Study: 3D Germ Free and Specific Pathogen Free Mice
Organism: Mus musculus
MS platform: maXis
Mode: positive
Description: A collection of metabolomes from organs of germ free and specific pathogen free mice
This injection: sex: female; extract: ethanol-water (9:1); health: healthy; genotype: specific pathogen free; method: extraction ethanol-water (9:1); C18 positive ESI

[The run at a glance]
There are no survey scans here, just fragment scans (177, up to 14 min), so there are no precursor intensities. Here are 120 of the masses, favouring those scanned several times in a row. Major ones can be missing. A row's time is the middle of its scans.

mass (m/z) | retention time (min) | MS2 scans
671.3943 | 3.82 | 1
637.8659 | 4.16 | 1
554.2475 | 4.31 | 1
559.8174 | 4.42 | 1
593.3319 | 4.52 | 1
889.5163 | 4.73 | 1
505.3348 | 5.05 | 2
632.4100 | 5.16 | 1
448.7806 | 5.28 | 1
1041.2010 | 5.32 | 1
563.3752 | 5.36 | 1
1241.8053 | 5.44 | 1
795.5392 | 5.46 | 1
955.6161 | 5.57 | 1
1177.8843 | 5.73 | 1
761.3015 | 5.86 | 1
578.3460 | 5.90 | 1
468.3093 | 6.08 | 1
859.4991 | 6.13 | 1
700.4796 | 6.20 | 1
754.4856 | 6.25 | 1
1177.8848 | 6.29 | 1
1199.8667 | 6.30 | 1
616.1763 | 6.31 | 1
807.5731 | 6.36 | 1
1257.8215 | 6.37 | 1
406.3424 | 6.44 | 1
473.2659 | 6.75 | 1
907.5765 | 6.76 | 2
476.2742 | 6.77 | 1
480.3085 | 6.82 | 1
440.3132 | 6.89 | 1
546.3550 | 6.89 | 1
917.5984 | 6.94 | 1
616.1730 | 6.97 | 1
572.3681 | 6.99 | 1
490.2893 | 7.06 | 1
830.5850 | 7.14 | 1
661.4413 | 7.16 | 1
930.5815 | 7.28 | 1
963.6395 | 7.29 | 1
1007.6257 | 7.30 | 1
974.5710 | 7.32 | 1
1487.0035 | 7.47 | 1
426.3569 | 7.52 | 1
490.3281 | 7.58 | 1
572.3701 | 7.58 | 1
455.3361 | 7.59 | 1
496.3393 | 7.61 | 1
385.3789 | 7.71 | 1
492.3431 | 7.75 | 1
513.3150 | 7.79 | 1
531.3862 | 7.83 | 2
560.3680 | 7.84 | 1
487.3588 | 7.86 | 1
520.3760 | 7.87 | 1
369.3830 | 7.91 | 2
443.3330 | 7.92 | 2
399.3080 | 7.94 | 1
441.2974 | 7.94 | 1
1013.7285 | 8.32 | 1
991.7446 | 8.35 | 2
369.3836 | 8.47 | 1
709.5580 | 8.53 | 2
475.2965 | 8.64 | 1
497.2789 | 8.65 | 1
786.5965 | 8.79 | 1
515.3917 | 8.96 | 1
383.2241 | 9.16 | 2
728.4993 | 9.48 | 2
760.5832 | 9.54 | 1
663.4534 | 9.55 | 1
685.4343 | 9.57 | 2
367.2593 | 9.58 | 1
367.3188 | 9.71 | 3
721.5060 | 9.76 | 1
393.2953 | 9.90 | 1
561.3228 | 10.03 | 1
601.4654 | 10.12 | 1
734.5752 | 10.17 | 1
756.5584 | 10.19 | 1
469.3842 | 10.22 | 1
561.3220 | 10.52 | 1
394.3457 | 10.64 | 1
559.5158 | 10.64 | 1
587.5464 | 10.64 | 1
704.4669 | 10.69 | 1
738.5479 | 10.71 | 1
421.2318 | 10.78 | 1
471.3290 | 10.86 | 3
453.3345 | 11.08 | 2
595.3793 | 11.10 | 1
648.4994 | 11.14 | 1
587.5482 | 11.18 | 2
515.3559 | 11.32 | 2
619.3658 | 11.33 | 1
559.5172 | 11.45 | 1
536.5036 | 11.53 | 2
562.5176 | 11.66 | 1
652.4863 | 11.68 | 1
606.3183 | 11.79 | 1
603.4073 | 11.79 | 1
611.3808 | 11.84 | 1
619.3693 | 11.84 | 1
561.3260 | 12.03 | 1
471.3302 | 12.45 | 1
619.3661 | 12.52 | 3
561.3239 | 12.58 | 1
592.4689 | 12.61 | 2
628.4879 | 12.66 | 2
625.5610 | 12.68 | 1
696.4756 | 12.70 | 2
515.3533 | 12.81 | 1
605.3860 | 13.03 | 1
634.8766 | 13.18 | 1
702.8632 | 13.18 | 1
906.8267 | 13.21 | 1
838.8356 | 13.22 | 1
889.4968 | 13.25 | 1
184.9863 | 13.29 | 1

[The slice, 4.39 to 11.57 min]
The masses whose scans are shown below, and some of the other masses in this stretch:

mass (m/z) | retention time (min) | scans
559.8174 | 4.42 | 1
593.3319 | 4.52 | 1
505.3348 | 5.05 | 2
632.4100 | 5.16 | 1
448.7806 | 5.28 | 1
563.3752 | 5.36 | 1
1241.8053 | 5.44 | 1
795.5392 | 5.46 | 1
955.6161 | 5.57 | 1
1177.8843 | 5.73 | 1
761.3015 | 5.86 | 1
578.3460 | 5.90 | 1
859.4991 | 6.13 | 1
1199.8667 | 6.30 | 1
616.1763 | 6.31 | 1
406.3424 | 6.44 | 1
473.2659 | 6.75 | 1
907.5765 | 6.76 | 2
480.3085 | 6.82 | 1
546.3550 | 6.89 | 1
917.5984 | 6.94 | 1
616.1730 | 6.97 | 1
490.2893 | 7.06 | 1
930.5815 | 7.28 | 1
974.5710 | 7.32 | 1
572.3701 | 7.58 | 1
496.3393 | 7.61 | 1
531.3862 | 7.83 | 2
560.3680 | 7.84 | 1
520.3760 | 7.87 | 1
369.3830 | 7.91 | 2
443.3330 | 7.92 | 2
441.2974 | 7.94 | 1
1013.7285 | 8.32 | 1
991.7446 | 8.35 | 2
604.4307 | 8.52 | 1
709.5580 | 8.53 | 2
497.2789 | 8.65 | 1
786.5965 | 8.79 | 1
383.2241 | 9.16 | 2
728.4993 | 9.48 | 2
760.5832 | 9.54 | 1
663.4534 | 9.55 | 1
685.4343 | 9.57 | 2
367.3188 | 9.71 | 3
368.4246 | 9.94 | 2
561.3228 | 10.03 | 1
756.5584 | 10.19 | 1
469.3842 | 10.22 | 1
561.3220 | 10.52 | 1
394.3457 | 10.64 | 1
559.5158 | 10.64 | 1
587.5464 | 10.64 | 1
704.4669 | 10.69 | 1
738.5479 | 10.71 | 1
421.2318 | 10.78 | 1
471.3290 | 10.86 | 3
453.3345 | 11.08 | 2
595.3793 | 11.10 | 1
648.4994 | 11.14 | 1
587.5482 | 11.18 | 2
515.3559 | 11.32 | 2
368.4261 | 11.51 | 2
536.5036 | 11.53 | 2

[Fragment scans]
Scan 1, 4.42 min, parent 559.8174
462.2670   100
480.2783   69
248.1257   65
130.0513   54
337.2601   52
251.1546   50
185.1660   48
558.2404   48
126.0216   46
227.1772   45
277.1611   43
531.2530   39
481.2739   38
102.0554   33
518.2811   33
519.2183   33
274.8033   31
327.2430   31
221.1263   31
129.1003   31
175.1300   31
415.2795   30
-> Small ions: 102.0554 C4H8NO2+. Formula: undetermined. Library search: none.

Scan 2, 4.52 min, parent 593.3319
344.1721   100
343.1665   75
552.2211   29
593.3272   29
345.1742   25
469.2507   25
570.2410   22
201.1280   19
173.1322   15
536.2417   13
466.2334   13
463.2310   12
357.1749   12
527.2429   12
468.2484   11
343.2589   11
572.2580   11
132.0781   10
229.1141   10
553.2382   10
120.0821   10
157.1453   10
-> Fragment formulas: 469.2507 C30H33N2O3+, 343.1665 C19H23N2O4+, 201.1280 C14H17O+. Tentative composition C33H45N4O6+. Likely class: Tetrapyrroles and derivatives.
Ranked candidates for C33H44N4O6 [M+H]+: Urobilinogen, CCC1=C(C)C(Cc2[nH]c(Cc3[nH]c(CC4NC(=O)C(C)=C4CC)c(C)c3CCC(=O)O)c(CCC(=O)O)c2C)NC1=O (0.47); something else (0.53)

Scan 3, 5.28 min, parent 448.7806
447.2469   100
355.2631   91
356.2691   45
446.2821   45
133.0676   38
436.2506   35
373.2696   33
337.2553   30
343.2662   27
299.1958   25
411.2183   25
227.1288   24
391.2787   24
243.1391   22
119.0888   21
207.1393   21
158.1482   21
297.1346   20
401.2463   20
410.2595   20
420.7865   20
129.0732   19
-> Neutral losses: CO to 420.7865. Formula: undetermined. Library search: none.

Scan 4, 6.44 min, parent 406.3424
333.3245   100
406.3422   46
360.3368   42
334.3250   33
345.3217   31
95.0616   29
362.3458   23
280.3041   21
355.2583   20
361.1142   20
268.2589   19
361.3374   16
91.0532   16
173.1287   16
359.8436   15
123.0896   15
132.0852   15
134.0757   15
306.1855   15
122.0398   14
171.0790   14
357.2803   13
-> Neutral losses: CH2O2 to 360.3368. Tentative formulas, best first: C24H44N3O2+, score 0.11. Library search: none.

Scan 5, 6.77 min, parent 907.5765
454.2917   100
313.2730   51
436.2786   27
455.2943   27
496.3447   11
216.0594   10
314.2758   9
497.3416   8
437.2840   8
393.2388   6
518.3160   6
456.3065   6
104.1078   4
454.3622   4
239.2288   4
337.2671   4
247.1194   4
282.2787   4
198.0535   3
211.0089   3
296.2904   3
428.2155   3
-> Composition C42H89N2O14P2+; not identified further. Likely class: Glycerophospholipids.

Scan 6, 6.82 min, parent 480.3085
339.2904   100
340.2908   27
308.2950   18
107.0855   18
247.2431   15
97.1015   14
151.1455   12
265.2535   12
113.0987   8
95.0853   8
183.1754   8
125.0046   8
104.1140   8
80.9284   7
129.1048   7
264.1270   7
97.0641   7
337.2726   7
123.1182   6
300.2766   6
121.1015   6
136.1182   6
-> Peaks explained: 339.2904 C21H39O3+, 308.2950 C20H38NO+, 265.2535 C18H33O+, 247.2431 C18H31+, 107.0855 C8H11+, 97.1015 C7H13+. lysophosphatidylethanolamine; LPE 18:1; C23H46NO7P; [M+H]+.

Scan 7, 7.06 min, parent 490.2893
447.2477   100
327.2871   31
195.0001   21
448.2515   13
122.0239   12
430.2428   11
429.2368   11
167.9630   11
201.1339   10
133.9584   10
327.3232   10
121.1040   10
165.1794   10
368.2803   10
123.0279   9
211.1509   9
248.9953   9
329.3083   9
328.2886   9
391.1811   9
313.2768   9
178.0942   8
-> Assigned product ions: 447.2477 C20H41NaO7P+, 429.2368 C20H39NaO6P+, 368.2803 C21H38NO4+, 122.0239 C6H4NO2+. A weak lead: LPE 17:0, C22H46NO7P, [M+Na]+.

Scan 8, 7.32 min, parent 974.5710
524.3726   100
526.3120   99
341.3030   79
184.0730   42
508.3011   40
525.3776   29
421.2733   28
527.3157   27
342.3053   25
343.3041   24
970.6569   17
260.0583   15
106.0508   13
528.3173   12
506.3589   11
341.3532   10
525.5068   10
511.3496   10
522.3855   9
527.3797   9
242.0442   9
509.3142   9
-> Small ions: 106.0508 C3H8NO3+. Formula: undetermined. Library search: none.

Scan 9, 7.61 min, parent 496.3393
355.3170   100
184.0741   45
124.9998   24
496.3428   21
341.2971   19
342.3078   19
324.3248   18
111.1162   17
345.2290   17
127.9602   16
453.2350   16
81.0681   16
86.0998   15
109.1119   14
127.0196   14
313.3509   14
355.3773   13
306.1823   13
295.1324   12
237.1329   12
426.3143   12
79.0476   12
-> Tentative composition C24H51NO7P+.

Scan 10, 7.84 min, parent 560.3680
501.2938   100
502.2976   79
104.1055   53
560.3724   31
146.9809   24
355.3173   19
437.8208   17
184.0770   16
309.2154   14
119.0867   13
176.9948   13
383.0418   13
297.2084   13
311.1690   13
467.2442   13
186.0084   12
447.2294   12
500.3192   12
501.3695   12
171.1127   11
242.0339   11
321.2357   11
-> Neutral losses: C3H9N to 501.2938. A weak lead: LPC 19:0, C27H56NO7P, [M+Na]+.

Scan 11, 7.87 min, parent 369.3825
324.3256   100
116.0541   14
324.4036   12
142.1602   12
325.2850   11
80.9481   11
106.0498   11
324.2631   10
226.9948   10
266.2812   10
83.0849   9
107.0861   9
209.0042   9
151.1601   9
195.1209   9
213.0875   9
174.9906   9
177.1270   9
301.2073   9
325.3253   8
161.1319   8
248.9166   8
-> Neutral losses: C2H7N to 324.3256. Fragment formulas: 324.3256 C21H42NO+, 161.1319 C12H17+, 107.0861 C8H11+, 83.0849 C6H11+. Tentative composition C23H49N2O+.
Ranked candidates for C23H48N2O [M+H]+: Stearamidopropyl dimethylamine, CCCCCCCCCCCCCCCCCC(=O)NCCCN(C)C (0.27); N-[3-(dimethylamino)propyl]-16-methylheptadecanamide, CC(C)CCCCCCCCCCCCCCC(=O)NCCCN(C)C (0.12); N-[1-(dimethylamino)propan-2-yl]octadecanamide, CCCCCCCCCCCCCCCCCC(=O)NC(C)CN(C)C (0.04); something else (0.57)

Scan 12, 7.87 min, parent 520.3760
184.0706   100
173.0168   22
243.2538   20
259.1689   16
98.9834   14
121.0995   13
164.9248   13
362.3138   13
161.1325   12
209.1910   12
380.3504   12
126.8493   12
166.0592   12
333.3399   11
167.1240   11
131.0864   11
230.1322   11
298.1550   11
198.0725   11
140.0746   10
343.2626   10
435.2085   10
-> Small ions: 161.1325 C12H17+, 131.0864 C10H11+. Formula: undetermined. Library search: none.

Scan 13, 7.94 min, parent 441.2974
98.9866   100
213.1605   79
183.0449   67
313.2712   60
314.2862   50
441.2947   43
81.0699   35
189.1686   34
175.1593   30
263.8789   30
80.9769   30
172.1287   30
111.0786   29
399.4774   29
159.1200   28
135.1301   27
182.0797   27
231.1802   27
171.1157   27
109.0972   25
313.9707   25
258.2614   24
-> Tentative composition C26H42NaO4+. Some main peaks are unassigned, so the spectrum may be mixed.

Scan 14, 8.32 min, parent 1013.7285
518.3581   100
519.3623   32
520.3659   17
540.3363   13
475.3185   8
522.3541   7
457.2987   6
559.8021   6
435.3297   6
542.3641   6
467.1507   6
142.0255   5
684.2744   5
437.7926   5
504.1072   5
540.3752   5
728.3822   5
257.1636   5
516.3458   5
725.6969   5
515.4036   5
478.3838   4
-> A weak lead: LPE O-20:0, C25H54NO6P, [2M+Na]+. This ion alone may not settle the call.

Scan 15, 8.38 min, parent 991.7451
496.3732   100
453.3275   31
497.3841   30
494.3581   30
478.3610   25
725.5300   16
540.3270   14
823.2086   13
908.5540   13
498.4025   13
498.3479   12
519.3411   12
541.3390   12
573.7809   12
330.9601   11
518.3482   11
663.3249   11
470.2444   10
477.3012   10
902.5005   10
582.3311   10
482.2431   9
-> Elutes with scan 14, and the two masses fit one molecule, C25H54NO6P, as [2M+Na]+ there and [2M+H]+ here. Without that clue: Tentative composition C57H104N2O9P+.

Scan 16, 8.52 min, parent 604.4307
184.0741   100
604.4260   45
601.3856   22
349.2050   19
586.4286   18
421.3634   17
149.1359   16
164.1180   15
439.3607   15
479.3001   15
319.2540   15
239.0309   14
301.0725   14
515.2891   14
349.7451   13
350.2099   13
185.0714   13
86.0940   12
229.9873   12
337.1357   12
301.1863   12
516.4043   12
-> Assigned product ions: 516.4043 C32H54NO4+, 350.2099 C16H33NO5P+, 239.0309 C7H12O7P+, 184.0741 C5H15NO4P+. A weak lead: PC O-24:2, C32H62NO7P, [M+H]+.

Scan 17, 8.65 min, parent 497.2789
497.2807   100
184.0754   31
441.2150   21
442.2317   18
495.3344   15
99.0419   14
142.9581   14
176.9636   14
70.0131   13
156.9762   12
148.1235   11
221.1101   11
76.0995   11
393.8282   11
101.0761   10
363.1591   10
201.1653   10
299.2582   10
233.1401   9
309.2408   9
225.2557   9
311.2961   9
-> Neutral losses: C4H8 to 441.2150. Formula: undetermined. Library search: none.

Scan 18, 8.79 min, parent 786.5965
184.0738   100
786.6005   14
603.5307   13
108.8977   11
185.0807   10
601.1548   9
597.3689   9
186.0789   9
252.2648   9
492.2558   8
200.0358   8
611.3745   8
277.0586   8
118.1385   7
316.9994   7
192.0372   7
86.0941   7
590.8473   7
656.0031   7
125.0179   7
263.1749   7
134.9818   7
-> PC 36:2, C44H84NO8P, [M+H]+; phosphatidylcholine by its class-specific fragments.

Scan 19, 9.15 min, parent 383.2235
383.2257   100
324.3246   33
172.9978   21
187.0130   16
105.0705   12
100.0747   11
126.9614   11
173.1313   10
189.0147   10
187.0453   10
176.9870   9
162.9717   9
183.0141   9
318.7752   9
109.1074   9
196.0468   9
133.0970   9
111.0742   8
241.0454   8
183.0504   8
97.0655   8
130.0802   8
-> Small ions: 133.0970 C5H13N2O2+, 105.0705 C8H9+, 97.0655 C6H9O+. Formula: undetermined. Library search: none.

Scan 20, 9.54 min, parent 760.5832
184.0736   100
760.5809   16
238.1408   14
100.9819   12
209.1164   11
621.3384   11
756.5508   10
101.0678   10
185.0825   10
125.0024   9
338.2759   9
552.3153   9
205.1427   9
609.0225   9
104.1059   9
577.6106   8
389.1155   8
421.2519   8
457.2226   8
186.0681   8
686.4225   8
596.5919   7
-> Assigned product ions: 209.1164 C12H17O3+, 205.1427 C10H21O4+, 184.0736 C5H15NO4P+. phosphatidylcholine; PC 34:1; C42H82NO8P; [M+H]+.

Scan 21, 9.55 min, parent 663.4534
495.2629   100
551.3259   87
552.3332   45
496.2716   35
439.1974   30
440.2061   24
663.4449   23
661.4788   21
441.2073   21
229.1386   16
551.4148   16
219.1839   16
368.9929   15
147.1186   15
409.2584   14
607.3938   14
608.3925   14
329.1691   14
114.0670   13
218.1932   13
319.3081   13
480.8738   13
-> Neutral losses: C4H8 to 607.3938. Fragment formulas: 607.3938 C38H56O4P+, 551.3259 C34H48O4P+, 495.2629 C30H40O4P+. [M+H]+ of C42H63O4P; probably Tris(2,4-di-tert-butylphenyl)phosphate, CC(C)(C)c1ccc(OP(=O)(Oc2ccc(C(C)(C)C)cc2C(C)(C)C)Oc2ccc(C(C)(C)C)cc2C(C)(C)C)c(C(C)(C)C)c1 or a near isomer. Some main peaks are unassigned, so the spectrum may be mixed.

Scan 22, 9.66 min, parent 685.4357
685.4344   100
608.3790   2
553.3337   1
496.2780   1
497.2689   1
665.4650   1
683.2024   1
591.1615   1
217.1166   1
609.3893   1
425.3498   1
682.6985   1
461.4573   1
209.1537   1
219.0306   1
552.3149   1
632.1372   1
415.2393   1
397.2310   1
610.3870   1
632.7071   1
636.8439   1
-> Elutes with scan 21, and the two masses fit one molecule, C42H63O4P, as [M+H]+ there and [M+Na]+ here. The ion is then C42H63NaO4P+.

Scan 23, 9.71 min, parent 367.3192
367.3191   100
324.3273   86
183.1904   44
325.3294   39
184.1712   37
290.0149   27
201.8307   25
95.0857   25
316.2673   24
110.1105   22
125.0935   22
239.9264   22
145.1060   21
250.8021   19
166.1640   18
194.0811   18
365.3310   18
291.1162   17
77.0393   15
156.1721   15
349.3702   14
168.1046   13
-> Small ions: 95.0857 C7H11+, 77.0393 C6H5+. Formula: undetermined. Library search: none.

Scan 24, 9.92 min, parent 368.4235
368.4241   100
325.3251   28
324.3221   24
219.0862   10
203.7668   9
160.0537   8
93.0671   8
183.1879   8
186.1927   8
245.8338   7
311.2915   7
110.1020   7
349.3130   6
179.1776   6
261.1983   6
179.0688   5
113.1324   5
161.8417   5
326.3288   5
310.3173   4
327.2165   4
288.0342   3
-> Tentative composition C25H54N+. A better scan would help confirm this.

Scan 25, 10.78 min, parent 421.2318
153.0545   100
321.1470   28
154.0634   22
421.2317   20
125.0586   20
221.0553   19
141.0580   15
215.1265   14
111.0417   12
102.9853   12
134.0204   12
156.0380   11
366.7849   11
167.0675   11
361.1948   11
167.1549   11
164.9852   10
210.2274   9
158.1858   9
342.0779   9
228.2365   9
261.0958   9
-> Small ions: 167.1549 C10H19N2+. Formula: undetermined. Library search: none.

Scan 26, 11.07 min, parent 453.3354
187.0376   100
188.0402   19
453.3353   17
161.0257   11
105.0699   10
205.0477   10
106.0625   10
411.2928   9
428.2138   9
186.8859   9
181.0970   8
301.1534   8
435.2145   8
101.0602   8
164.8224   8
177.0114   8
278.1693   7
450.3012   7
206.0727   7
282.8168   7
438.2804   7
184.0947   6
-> Small ions: 105.0699 C8H9+, 101.0602 C5H9O2+. Formula: undetermined. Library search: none.

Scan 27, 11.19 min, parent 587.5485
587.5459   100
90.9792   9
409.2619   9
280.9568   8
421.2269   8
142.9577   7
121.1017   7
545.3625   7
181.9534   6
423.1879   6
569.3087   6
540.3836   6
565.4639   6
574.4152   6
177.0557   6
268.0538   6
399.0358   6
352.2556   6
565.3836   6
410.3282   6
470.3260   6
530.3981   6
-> Tentative composition C36H72N2NaO2+. This ion alone may not settle the call.

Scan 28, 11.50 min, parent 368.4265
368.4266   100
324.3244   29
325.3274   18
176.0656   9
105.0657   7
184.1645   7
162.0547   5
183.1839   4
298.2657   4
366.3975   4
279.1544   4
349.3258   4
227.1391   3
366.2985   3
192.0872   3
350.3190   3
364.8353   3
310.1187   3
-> Tentative composition C25H54N+. A better scan would help confirm this.

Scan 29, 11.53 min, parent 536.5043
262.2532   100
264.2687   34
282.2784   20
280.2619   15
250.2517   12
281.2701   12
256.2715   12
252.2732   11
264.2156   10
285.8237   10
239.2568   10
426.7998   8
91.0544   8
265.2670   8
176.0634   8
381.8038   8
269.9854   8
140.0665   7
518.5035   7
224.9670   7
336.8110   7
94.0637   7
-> Fragment formulas: 264.2687 C18H34N+, 262.2532 C18H32N+. ceramide; Cer 34:2;O2; C34H65NO3; [M+H]+. Sum composition; the individual chains are not resolved.

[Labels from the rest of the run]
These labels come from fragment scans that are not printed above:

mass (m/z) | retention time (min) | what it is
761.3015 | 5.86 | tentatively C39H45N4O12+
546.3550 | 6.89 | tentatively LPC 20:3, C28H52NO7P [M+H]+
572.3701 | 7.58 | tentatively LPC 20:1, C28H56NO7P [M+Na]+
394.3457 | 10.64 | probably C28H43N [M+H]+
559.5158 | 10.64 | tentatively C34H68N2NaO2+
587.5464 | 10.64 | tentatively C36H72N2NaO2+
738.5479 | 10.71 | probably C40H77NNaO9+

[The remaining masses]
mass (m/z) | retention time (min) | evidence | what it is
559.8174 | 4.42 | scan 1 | no label
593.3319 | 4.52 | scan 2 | tentatively C33H45N4O6+
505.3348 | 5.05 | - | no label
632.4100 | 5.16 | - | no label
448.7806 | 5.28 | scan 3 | no label
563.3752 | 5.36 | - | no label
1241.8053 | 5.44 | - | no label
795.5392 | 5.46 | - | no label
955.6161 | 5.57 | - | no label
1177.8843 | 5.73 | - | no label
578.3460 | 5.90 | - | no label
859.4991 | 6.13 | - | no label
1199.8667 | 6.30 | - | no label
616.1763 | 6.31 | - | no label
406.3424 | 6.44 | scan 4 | no label
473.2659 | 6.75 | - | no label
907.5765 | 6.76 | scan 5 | C42H89N2O14P2+
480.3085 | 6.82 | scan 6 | LPE 18:1, C23H46NO7P [M+H]+
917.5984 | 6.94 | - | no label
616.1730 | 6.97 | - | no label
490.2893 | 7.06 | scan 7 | tentatively LPE 17:0, C22H46NO7P [M+Na]+
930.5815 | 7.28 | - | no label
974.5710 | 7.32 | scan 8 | no label
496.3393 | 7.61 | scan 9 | tentatively C24H51NO7P+
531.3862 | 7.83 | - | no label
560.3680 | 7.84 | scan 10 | tentatively LPC 19:0, C27H56NO7P [M+Na]+
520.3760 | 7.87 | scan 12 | no label
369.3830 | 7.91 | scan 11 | tentatively C23H49N2O+
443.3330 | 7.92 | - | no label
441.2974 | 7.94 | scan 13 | tentatively C26H42NaO4+ (the spectrum may be mixed)
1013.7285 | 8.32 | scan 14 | tentatively LPE O-20:0, C25H54NO6P [2M+Na]+
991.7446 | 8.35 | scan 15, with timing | tentatively C57H104N2O9P+, though it may just be [2M+H]+ of the molecule that gives 1013.7285 (tentatively LPE O-20:0)
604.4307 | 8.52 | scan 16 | tentatively PC O-24:2, C32H62NO7P [M+H]+
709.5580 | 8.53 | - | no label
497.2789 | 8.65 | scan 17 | no label
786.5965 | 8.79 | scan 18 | PC 36:2, C44H84NO8P [M+H]+
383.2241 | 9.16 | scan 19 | no label
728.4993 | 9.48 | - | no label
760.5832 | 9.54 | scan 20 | PC 34:1, C42H82NO8P [M+H]+
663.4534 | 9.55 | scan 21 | likely Tris(2,4-di-tert-butylphenyl)phosphate or an isomer, C42H63O4P [M+H]+ (the spectrum may be mixed), usually a lab contaminant
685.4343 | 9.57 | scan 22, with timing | probably [M+Na]+ of the molecule that gives 663.4534 (likely Tris(2,4-di-tert-butylphenyl)phosphate or an isomer), usually a lab contaminant
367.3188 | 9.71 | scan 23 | no label
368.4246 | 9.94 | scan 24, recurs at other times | tentatively C25H54N+ (perhaps background, or a peak's tail)
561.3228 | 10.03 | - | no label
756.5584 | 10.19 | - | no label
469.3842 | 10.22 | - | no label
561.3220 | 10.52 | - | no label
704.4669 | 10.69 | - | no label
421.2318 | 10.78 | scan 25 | no label
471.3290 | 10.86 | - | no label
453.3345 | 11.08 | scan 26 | no label
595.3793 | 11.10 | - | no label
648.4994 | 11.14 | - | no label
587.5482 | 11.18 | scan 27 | tentatively C36H72N2NaO2+
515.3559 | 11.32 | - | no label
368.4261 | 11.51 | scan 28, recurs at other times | tentatively C25H54N+ (perhaps background, or a peak's tail)
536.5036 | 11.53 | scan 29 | Cer 34:2;O2, C34H65NO3 [M+H]+

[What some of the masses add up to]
- At 9.55 min, 2 masses probably come from one molecule, likely Tris(2,4-di-tert-butylphenyl)phosphate or an isomer (C42H63O4P), usually a lab contaminant: 663.4534 [M+H]+ and 685.4343 [M+Na]+.